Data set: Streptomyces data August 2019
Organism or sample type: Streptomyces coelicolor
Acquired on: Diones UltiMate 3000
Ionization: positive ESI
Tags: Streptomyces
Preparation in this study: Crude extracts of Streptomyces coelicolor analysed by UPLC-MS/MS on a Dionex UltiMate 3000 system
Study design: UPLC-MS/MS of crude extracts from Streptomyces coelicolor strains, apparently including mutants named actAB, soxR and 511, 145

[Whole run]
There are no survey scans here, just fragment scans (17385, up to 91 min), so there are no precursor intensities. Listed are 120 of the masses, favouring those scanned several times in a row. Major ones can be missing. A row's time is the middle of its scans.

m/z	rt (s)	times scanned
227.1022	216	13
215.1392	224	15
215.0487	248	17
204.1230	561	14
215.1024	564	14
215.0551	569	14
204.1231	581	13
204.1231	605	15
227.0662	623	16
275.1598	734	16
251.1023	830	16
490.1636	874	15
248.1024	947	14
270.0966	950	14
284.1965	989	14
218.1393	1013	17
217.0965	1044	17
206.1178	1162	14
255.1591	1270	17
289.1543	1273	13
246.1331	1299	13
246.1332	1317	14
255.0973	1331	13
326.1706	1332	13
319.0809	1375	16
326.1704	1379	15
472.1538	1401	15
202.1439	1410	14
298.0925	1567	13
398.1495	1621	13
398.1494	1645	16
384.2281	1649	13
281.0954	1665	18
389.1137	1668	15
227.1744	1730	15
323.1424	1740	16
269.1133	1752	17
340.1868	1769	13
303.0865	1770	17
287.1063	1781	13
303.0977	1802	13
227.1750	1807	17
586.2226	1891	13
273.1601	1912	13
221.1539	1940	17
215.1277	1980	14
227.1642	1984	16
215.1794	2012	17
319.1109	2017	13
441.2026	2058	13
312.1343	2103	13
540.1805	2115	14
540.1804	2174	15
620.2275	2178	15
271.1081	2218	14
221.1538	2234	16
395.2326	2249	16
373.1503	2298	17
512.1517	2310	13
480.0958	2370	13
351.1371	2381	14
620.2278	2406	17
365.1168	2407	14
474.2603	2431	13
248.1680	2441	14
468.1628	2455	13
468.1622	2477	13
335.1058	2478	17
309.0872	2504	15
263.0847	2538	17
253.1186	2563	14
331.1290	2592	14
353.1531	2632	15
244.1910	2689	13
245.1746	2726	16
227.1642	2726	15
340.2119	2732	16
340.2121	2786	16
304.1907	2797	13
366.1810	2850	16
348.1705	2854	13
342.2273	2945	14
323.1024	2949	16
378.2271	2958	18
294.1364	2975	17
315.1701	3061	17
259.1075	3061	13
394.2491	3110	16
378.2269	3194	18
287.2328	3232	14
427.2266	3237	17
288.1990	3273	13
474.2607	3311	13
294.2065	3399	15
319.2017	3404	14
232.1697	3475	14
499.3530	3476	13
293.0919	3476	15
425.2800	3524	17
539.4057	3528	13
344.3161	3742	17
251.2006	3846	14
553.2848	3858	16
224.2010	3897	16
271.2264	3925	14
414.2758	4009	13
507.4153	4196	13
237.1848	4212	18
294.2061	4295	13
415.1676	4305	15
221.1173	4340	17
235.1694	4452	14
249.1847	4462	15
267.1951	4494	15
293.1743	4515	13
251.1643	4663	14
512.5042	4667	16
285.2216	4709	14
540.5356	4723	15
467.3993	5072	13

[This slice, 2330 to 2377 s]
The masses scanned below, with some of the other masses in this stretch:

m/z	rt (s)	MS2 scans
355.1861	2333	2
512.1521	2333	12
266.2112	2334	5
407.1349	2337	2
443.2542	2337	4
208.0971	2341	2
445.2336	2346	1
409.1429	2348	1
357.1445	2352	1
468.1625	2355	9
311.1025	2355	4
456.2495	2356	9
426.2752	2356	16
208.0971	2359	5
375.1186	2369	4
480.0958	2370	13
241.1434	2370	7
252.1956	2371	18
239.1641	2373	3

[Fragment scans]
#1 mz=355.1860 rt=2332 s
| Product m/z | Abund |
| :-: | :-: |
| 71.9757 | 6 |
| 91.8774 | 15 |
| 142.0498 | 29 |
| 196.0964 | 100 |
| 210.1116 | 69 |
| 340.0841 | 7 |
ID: Low-mass fragments fit 142.0498 C6H8NO3+. Candidate ion formulas, none certain: C17H27N2O6+ 0.13.

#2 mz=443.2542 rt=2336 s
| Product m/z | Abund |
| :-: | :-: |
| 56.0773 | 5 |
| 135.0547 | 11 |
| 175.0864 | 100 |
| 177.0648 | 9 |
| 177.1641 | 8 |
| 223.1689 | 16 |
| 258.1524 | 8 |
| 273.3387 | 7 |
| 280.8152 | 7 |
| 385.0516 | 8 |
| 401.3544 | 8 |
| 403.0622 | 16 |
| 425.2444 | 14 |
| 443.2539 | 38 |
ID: Ion formula probably C25H35N2O5+.
Peak formulas, by exact mass: 135.0547 = C7H7N2O+; 175.0864 = C10H11N2O+; 177.0648 = C9H9N2O2+; 177.1641 = C13H21+; 223.1689 = C14H23O2+; 425.2444 = C25H33N2O4+ (H2O lost); 443.2539 = C25H35N2O5+ precursor

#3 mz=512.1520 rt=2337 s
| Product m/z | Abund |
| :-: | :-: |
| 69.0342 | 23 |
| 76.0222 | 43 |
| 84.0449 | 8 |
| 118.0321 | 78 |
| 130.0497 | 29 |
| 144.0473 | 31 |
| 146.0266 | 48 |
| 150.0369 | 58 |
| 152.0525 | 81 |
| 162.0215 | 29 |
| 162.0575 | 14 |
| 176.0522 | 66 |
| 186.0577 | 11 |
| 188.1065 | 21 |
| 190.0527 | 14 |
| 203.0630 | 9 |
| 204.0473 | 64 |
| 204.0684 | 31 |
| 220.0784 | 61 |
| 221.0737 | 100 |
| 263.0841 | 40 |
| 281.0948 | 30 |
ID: Ion formula probably C22H30N3O7S2+.
Peak formulas, by exact mass: 69.0342 = C4H5O+; 76.0222 = C2H6NS+; 84.0449 = C4H6NO+; 118.0321 = C4H8NOS+; 130.0497 = C5H8NO3+; 144.0473 = C6H10NOS+; 146.0266 = C5H8NO2S+; 150.0369 = C8H8NS+; 152.0525 = C8H10NS+; 162.0215 = C5H8NO3S+; 162.0575 = C6H12NO2S+; 176.0522 = C10H10NS+; 186.0577 = C8H12NO2S+; 188.1065 = C12H14NO+; 190.0527 = C7H12NO3S+; 203.0630 = C11H11N2S+; 204.0473 = C11H10NOS+; 204.0684 = C8H14NO3S+; 220.0784 = C12H14NOS+; 221.0737 = C11H13N2OS+

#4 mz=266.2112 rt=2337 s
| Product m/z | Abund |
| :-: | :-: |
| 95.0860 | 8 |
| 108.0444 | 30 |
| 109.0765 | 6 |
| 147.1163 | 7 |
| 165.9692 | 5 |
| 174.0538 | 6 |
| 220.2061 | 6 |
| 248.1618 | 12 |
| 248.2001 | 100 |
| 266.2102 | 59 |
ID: C16H28NO2+; most likely C16H27NO2 as [M+H]+. No structure assigned.
Peak formulas, by exact mass: 95.0860 = C7H11+ (C9H17NO2 lost); 108.0444 = C6H6NO+ (C10H22O lost); 147.1163 = C11H15+ (C5H13NO2 lost); 220.2061 = C15H26N+ (CH2O2 lost); 248.2001 = C16H26NO+ (H2O lost); 266.2102 = C16H28NO2+ precursor

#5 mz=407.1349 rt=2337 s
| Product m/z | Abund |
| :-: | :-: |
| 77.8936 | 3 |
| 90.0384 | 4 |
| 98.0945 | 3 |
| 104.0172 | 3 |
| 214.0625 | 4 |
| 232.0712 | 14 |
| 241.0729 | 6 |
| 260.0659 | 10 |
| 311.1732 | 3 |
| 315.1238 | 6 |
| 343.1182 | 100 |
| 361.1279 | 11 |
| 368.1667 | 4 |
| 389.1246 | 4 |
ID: C21H19N4O5+; most likely C21H18N4O5 as [M+H]+. No structure assigned.
Peak formulas, by exact mass: 232.0712 = C11H10N3O3+ (C10H9NO2 lost); 260.0659 = C12H10N3O4+ (C9H9NO lost); 343.1182 = C20H15N4O2+ (CH2O2 + H2O lost); 361.1279 = C20H17N4O3+ (CH2O2 lost); 389.1246 = C21H17N4O4+ (H2O lost)

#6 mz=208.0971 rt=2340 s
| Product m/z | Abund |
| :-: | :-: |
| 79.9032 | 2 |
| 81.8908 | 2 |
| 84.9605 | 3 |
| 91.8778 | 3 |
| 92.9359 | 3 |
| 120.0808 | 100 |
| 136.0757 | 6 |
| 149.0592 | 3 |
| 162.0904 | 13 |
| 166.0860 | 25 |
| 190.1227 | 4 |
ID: C11H13NO3, seen as [M+H]+. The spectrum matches N-acetylphenylalanine, N(C(C)=O)C(Cc1ccccc1)C(=O)O (MSI level 2).
Peak formulas, by exact mass: 120.0808 = C8H10N+ phenylalanine immonium; 149.0592 = C9H9O2+ (C2H5NO lost); 162.0904 = C10H12NO+ (CH2O2 lost); 166.0860 = C9H12NO2+ (C2H2O lost)

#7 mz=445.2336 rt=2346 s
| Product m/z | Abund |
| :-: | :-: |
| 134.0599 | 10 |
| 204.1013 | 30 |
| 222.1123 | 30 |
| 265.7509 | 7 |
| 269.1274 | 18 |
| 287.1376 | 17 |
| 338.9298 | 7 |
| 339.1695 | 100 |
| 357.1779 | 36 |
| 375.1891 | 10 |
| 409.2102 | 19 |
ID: C24H33N2O6+; most likely C24H32N2O6 as [M+H]+. No structure assigned.
Peak formulas, by exact mass: 134.0599 = C8H8NO+; 204.1013 = C12H14NO2+; 222.1123 = C12H16NO3+; 269.1274 = C16H17N2O2+ (C8H16O4 lost); 287.1376 = C16H19N2O3+ (C8H14O3 lost); 339.1695 = C20H23N2O3+ (C4H10O3 lost); 357.1779 = C20H25N2O4+ (C4H8O2 lost); 375.1891 = C20H27N2O5+ (C4H6O lost); 409.2102 = C24H29N2O4+ (2 H2O lost)

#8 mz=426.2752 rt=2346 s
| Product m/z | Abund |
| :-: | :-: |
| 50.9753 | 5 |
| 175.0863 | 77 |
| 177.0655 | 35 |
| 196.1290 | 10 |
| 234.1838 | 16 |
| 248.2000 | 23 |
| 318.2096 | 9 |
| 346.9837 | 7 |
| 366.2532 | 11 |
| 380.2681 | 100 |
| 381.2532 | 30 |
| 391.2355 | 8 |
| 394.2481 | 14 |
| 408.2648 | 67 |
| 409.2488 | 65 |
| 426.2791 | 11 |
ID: The ion is C25H36N3O3+.
Peak formulas, by exact mass: 175.0863 = C10H11N2O+; 177.0655 = C9H9N2O2+; 234.1838 = C15H24NO+ (C10H12N2O2 lost); 248.2000 = C16H26NO+ (C9H10N2O2 lost); 366.2532 = C23H32N3O+ (C2H4O2 lost); 380.2681 = C24H34N3O+ (CH2O2 lost); 381.2532 = C24H33N2O2+ (CH3NO lost); 391.2355 = C25H31N2O2+ (H2O + NH3 lost); 394.2481 = C24H32N3O2+ (CH4O lost); 408.2648 = C25H34N3O2+ (H2O lost); 409.2488 = C25H33N2O3+ (NH3 lost); 426.2791 = C25H36N3O3+ precursor

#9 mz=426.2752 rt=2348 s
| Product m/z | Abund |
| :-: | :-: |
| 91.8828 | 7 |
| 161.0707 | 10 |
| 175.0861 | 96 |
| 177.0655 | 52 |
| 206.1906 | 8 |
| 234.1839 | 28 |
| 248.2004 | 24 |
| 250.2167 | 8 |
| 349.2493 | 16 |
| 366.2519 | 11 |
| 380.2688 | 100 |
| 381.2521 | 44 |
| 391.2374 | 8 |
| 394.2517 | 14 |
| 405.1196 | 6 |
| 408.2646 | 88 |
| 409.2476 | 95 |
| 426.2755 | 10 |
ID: The ion is C25H36N3O3+.
Peak formulas, by exact mass: 161.0707 = C9H9N2O+; 175.0861 = C10H11N2O+; 177.0655 = C9H9N2O2+; 206.1906 = C14H24N+; 234.1839 = C15H24NO+ (C10H12N2O2 lost); 248.2004 = C16H26NO+ (C9H10N2O2 lost); 250.2167 = C16H28NO+ (C9H8N2O2 lost); 366.2519 = C23H32N3O+ (C2H4O2 lost); 380.2688 = C24H34N3O+ (CH2O2 lost); 381.2521 = C24H33N2O2+ (CH3NO lost); 391.2374 = C25H31N2O2+ (H2O + NH3 lost); 394.2517 = C24H32N3O2+ (CH4O lost); 408.2646 = C25H34N3O2+ (H2O lost); 409.2476 = C25H33N2O3+ (NH3 lost); 426.2755 = C25H36N3O3+ precursor

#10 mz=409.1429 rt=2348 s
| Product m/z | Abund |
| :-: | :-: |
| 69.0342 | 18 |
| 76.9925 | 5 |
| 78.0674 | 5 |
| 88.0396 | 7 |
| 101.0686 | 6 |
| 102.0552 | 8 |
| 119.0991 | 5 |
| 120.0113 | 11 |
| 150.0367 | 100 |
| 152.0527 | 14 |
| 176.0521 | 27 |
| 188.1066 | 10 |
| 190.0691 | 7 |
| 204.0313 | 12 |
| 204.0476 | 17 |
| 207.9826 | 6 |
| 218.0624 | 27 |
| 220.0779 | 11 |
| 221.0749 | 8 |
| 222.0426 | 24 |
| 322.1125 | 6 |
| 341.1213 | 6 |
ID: Low-mass fragments fit 102.0552 C4H8NO2+, 88.0396 C3H6NO2+, 69.0342 C4H5O+.

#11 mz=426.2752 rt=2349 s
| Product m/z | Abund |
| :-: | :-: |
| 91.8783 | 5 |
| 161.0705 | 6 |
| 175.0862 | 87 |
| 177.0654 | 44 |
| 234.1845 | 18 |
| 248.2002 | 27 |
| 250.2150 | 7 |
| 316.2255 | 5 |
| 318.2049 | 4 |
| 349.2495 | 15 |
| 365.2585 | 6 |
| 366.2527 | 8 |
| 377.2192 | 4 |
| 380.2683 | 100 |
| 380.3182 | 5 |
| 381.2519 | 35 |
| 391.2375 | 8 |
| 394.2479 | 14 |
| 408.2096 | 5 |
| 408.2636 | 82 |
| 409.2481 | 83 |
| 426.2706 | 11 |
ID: The ion is C25H36N3O3+.
Peak formulas, by exact mass: 161.0705 = C9H9N2O+; 175.0862 = C10H11N2O+; 177.0654 = C9H9N2O2+; 234.1845 = C15H24NO+ (C10H12N2O2 lost); 248.2002 = C16H26NO+ (C9H10N2O2 lost); 250.2150 = C16H28NO+ (C9H8N2O2 lost); 316.2255 = C20H30NO2+ (C5H6N2O lost); 318.2049 = C19H28NO3+ (C6H8N2 lost); 365.2585 = C24H33N2O+ (CH3NO2 lost); 366.2527 = C23H32N3O+ (C2H4O2 lost); 377.2192 = C24H29N2O2+; 380.2683 = C24H34N3O+ (CH2O2 lost); 381.2519 = C24H33N2O2+ (CH3NO lost); 391.2375 = C25H31N2O2+ (H2O + NH3 lost); 394.2479 = C24H32N3O2+ (CH4O lost); 408.2636 = C25H34N3O2+ (H2O lost); 409.2481 = C25H33N2O3+ (NH3 lost); 426.2706 = C25H36N3O3+ precursor

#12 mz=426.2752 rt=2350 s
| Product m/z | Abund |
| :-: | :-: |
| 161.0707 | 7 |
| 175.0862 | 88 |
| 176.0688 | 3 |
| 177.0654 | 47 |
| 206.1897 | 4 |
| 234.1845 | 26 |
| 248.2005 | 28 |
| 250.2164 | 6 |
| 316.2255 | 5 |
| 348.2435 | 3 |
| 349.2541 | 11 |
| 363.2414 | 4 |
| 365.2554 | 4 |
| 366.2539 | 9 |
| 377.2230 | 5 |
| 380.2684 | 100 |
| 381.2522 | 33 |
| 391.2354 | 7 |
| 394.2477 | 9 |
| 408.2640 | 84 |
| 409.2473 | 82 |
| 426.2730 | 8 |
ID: The ion is C25H36N3O3+.
Peak formulas, by exact mass: 161.0707 = C9H9N2O+; 175.0862 = C10H11N2O+; 177.0654 = C9H9N2O2+; 234.1845 = C15H24NO+ (C10H12N2O2 lost); 248.2005 = C16H26NO+ (C9H10N2O2 lost); 250.2164 = C16H28NO+ (C9H8N2O2 lost); 316.2255 = C20H30NO2+ (C5H6N2O lost); 365.2554 = C24H33N2O+ (CH3NO2 lost); 366.2539 = C23H32N3O+ (C2H4O2 lost); 377.2230 = C24H29N2O2+; 380.2684 = C24H34N3O+ (CH2O2 lost); 381.2522 = C24H33N2O2+ (CH3NO lost); 391.2354 = C25H31N2O2+ (H2O + NH3 lost); 394.2477 = C24H32N3O2+ (CH4O lost); 408.2640 = C25H34N3O2+ (H2O lost); 409.2473 = C25H33N2O3+ (NH3 lost); 426.2730 = C25H36N3O3+ precursor

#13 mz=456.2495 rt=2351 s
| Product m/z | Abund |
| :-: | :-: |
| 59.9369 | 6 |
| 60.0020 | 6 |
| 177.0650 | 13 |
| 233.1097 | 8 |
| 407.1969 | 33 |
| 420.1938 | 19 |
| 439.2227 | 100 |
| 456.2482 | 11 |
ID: The ion is C25H34N3O5+.
Chance of each structure for C25H30N2O5 [M+NH4]+: CCOc1ccc(-n2c(C)cc(C=C3C(=O)N(CCOC)C(C)=C3C(=O)OC)c2C)cc1: 0.11; not listed: 0.89
Peak formulas, by exact mass: 177.0650 = C9H9N2O2+; 407.1969 = C24H27N2O4+; 439.2227 = C25H31N2O5+ (NH3 lost); 456.2482 = C25H34N3O5+ precursor

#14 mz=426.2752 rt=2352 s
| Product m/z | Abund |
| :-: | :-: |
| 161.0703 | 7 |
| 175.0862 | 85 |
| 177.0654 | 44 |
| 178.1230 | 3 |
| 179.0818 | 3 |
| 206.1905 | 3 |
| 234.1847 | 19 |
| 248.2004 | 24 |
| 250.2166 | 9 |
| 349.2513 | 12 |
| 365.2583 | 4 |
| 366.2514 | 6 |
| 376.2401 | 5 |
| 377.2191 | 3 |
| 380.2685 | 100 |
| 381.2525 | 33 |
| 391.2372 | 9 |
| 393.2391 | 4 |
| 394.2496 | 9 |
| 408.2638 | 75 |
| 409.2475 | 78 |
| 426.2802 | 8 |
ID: The ion is C25H36N3O3+.
Peak formulas, by exact mass: 161.0703 = C9H9N2O+; 175.0862 = C10H11N2O+; 177.0654 = C9H9N2O2+; 234.1847 = C15H24NO+ (C10H12N2O2 lost); 248.2004 = C16H26NO+ (C9H10N2O2 lost); 250.2166 = C16H28NO+ (C9H8N2O2 lost); 365.2583 = C24H33N2O+ (CH3NO2 lost); 366.2514 = C23H32N3O+ (C2H4O2 lost); 376.2401 = C24H30N3O+; 380.2685 = C24H34N3O+ (CH2O2 lost); 381.2525 = C24H33N2O2+ (CH3NO lost); 391.2372 = C25H31N2O2+ (H2O + NH3 lost); 394.2496 = C24H32N3O2+ (CH4O lost); 408.2638 = C25H34N3O2+ (H2O lost); 409.2475 = C25H33N2O3+ (NH3 lost)

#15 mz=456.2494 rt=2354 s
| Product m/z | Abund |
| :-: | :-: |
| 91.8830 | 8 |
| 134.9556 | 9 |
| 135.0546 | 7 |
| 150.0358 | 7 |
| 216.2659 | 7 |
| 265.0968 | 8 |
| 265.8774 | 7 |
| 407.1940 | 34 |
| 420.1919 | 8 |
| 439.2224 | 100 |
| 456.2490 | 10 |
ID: The ion is C25H34N3O5+.
Chance of each structure for C25H30N2O5 [M+NH4]+: CCOc1ccc(-n2c(C)cc(C=C3C(=O)N(CCOC)C(C)=C3C(=O)OC)c2C)cc1: 0.11; not listed: 0.89
Peak formulas, by exact mass: 135.0546 = C7H7N2O+; 265.0968 = C16H13N2O2+ (C9H21NO3 lost); 407.1940 = C24H27N2O4+; 439.2224 = C25H31N2O5+ (NH3 lost); 456.2490 = C25H34N3O5+ precursor

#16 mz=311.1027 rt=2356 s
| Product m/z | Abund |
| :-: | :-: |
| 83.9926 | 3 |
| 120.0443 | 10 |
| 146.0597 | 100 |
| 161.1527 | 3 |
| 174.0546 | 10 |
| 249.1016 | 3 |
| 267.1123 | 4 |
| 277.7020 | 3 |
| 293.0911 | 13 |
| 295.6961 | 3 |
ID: C17H15N2O4+; most likely C17H14N2O4 as [M+H]+. No structure assigned.
Chance of each structure for C17H14N2O4 [M+H]+: O=C(Cc1c[nH]c2ccc(O)cc12)Nc1ccccc1C(=O)O (in silico): 0.17; not listed: 0.83
Peak formulas, by exact mass: 120.0443 = C7H6NO+ (C10H9NO3 lost); 146.0597 = C9H8NO+ (C8H7NO3 lost); 174.0546 = C10H8NO2+ (C7H7NO2 lost); 267.1123 = C16H15N2O2+ (CO2 lost); 293.0911 = C17H13N2O3+ (H2O lost)

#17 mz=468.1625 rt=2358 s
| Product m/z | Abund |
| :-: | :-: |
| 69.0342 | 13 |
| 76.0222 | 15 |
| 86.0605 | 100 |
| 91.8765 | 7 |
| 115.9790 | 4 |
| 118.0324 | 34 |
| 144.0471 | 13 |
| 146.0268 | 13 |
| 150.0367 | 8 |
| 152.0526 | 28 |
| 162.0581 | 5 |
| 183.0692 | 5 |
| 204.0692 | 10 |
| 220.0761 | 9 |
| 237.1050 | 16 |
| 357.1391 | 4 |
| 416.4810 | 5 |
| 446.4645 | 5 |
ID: Low-mass fragments fit 86.0605 C4H8NO+, 69.0342 C4H5O+.

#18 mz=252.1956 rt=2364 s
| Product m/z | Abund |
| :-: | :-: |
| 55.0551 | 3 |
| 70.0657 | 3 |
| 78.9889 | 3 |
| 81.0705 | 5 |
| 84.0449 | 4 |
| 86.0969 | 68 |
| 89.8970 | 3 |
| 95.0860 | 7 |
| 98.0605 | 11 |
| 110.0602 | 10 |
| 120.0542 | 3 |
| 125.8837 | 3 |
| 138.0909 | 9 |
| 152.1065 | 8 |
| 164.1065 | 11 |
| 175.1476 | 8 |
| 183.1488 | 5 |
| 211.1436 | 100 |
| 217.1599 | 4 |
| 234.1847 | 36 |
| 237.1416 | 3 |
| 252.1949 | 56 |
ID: Ion formula probably C15H26NO2+.
Peak formulas, by exact mass: 81.0705 = C6H9+ (C9H17NO2 lost); 86.0969 = C5H12N+ (C10H14O2 lost); 95.0860 = C7H11+ (C8H15NO2 lost); 98.0605 = C5H8NO+ (C10H18O lost); 110.0602 = C6H8NO+ (C9H18O lost); 138.0909 = C8H12NO+ (C7H14O lost); 152.1065 = C9H14NO+ (C6H12O lost); 164.1065 = C10H14NO+ (C5H12O lost); 175.1476 = C13H19+ (C2H7NO2 lost); 217.1599 = C15H21O+ (H2O + NH3 lost); 234.1847 = C15H24NO+ (H2O lost); 252.1949 = C15H26NO2+ precursor

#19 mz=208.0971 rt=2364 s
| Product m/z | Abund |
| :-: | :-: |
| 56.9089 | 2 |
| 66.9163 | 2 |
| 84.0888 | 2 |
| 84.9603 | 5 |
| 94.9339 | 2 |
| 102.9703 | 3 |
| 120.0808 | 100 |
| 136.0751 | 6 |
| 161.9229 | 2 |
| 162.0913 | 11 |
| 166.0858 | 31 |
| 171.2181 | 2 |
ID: Tentatively N-acetylphenylalanine, CC(=O)NC(Cc1ccccc1)C(=O)O (C11H13NO3, [M+H]+).
Chance of each structure for C11H13NO3 [M+H]+: N-acetylphenylalanine, CC(=O)NC(Cc1ccccc1)C(=O)O: 0.61; not listed: 0.39
Peak formulas, by exact mass: 120.0808 = C8H10N+ (C3H4O3 lost); 136.0751 = C8H10NO+ (C3H4O2 lost); 162.0913 = C10H12NO+ (CH2O2 lost); 166.0858 = C9H12NO2+ (C2H2O lost)

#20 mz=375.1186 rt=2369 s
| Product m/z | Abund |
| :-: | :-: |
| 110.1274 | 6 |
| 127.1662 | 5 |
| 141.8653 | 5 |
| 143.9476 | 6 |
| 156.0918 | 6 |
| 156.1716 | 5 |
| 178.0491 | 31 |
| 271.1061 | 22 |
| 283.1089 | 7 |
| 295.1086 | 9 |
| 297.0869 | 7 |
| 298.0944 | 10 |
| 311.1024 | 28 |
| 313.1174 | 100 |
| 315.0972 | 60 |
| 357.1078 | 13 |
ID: Ion formula probably C18H19N2O7+. This scan alone may not settle the call.
Peak formulas, by exact mass: 178.0491 = C9H8NO3+ (C9H11NO4 lost); 271.1061 = C15H15N2O3+ (C3H4O4 lost); 283.1089 = C16H15N2O3+ (C2H4O4 lost); 295.1086 = C17H15N2O3+ (CH4O4 lost); 297.0869 = C16H13N2O4+ (C2H6O3 lost); 311.1024 = C17H15N2O4+ (CH2O2 + H2O lost); 313.1174 = C17H17N2O4+ (CH2O3 lost); 315.0972 = C16H15N2O5+ (C2H4O2 lost); 357.1078 = C18H17N2O6+ (H2O lost)

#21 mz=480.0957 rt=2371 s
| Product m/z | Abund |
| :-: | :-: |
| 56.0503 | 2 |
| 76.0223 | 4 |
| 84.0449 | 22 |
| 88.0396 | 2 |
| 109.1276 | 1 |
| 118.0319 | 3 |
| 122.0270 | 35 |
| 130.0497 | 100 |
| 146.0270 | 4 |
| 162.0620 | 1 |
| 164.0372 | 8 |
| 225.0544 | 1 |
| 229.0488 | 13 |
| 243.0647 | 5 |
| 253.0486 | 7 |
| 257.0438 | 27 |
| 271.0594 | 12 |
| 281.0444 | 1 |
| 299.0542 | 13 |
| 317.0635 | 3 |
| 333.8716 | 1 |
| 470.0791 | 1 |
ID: C21H22NO10S+; most likely C21H21NO10S as [M+H]+. No structure assigned. This scan alone may not settle the call.
Peak formulas, by exact mass: 76.0223 = C2H6NS+; 84.0449 = C4H6NO+; 122.0270 = C3H8NO2S+; 130.0497 = C5H8NO3+; 164.0372 = C5H10NO3S+; 229.0488 = C13H9O4+; 243.0647 = C14H11O4+; 253.0486 = C15H9O4+

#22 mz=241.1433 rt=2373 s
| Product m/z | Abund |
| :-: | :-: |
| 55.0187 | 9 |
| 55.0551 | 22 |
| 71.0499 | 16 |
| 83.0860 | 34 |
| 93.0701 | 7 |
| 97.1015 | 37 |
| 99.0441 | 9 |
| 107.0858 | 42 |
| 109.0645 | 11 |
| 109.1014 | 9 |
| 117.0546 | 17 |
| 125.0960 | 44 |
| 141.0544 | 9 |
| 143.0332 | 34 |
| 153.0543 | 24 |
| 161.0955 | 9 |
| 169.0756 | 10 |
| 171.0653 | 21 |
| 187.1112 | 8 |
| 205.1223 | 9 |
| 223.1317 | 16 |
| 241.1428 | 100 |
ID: The ion is C13H21O4+.
Peak formulas, by exact mass: 55.0187 = C3H3O+ (C10H18O3 lost); 55.0551 = C4H7+ (C9H14O4 lost); 71.0499 = C4H7O+ (C9H14O3 lost); 83.0860 = C6H11+ (C7H10O4 lost); 93.0701 = C7H9+ (C6H12O4 lost); 97.1015 = C7H13+ (C6H8O4 lost); 99.0441 = C5H7O2+ (C8H14O2 lost); 107.0858 = C8H11+ (C5H10O4 lost); 109.0645 = C7H9O+ (C6H12O3 lost); 109.1014 = C8H13+ (C5H8O4 lost); 117.0546 = C5H9O3+ (C8H12O lost); 125.0960 = C8H13O+ (C5H8O3 lost); 141.0544 = C7H9O3+ (C6H12O lost); 143.0332 = C6H7O4+ (C7H14 lost); 153.0543 = C8H9O3+ (C5H12O lost); 161.0955 = C11H13O+; 171.0653 = C8H11O4+ (C5H10 lost); 187.1112 = C13H15O+ (3 H2O lost); 205.1223 = C13H17O2+ (2 H2O lost); 223.1317 = C13H19O3+ (H2O lost); 241.1428 = C13H21O4+ precursor

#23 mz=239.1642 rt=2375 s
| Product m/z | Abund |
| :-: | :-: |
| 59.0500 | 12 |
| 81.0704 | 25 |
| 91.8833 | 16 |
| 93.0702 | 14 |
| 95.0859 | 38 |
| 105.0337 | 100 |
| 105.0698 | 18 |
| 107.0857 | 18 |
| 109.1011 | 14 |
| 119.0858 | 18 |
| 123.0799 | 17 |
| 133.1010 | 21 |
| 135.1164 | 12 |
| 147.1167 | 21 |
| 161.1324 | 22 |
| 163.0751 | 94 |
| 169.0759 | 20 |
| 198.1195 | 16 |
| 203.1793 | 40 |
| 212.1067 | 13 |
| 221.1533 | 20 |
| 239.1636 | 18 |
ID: C14H23O3+; most likely C14H22O3 as [M+H]+. No structure assigned.
Peak formulas, by exact mass: 59.0500 = C3H7O+ (C11H16O2 lost); 81.0704 = C6H9+ (C8H14O3 lost); 93.0702 = C7H9+ (C7H14O3 lost); 95.0859 = C7H11+ (C7H12O3 lost); 105.0337 = C7H5O+; 105.0698 = C8H9+ (C6H14O3 lost); 107.0857 = C8H11+ (C6H12O3 lost); 109.1011 = C8H13+ (C6H10O3 lost); 119.0858 = C9H11+ (C5H12O3 lost); 123.0799 = C8H11O+ (C6H12O2 lost); 133.1010 = C10H13+ (C4H10O3 lost); 135.1164 = C10H15+ (C4H8O3 lost); 147.1167 = C11H15+ (C3H8O3 lost); 161.1324 = C12H17+ (C2H6O3 lost); 221.1533 = C14H21O2+ (H2O lost); 239.1636 = C14H23O3+ precursor

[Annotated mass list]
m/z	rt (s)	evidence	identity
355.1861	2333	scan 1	unassigned
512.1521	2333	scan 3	tentatively C22H30N3O7S2+
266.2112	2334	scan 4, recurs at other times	probably C16H27NO2 [M+H]+ (perhaps background, or a peak's tail)
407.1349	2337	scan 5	probably C21H18N4O5 [M+H]+
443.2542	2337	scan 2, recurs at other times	tentatively C25H35N2O5+ (perhaps background, or a peak's tail)
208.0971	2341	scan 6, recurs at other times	putatively N-acetylphenylalanine, C11H13NO3 [M+H]+ (perhaps background, or a peak's tail)
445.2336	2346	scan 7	probably C24H32N2O6 [M+H]+
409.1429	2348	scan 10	unassigned
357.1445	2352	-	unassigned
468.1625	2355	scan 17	unassigned
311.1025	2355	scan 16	probably C17H14N2O4 [M+H]+
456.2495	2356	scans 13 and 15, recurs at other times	C25H34N3O5+ (perhaps background, or a peak's tail)
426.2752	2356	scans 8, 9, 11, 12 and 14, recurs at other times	C25H36N3O3+ (perhaps background, or a peak's tail)
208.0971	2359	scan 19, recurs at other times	tentatively N-acetylphenylalanine, C11H13NO3 [M+H]+ (perhaps background, or a peak's tail)
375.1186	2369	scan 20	tentatively C18H19N2O7+
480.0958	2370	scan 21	probably C21H21NO10S [M+H]+
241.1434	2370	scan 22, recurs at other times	C13H21O4+ (perhaps background, or a peak's tail)
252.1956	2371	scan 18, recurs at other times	tentatively C15H26NO2+ (perhaps background, or a peak's tail)
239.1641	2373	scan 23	probably C14H22O3 [M+H]+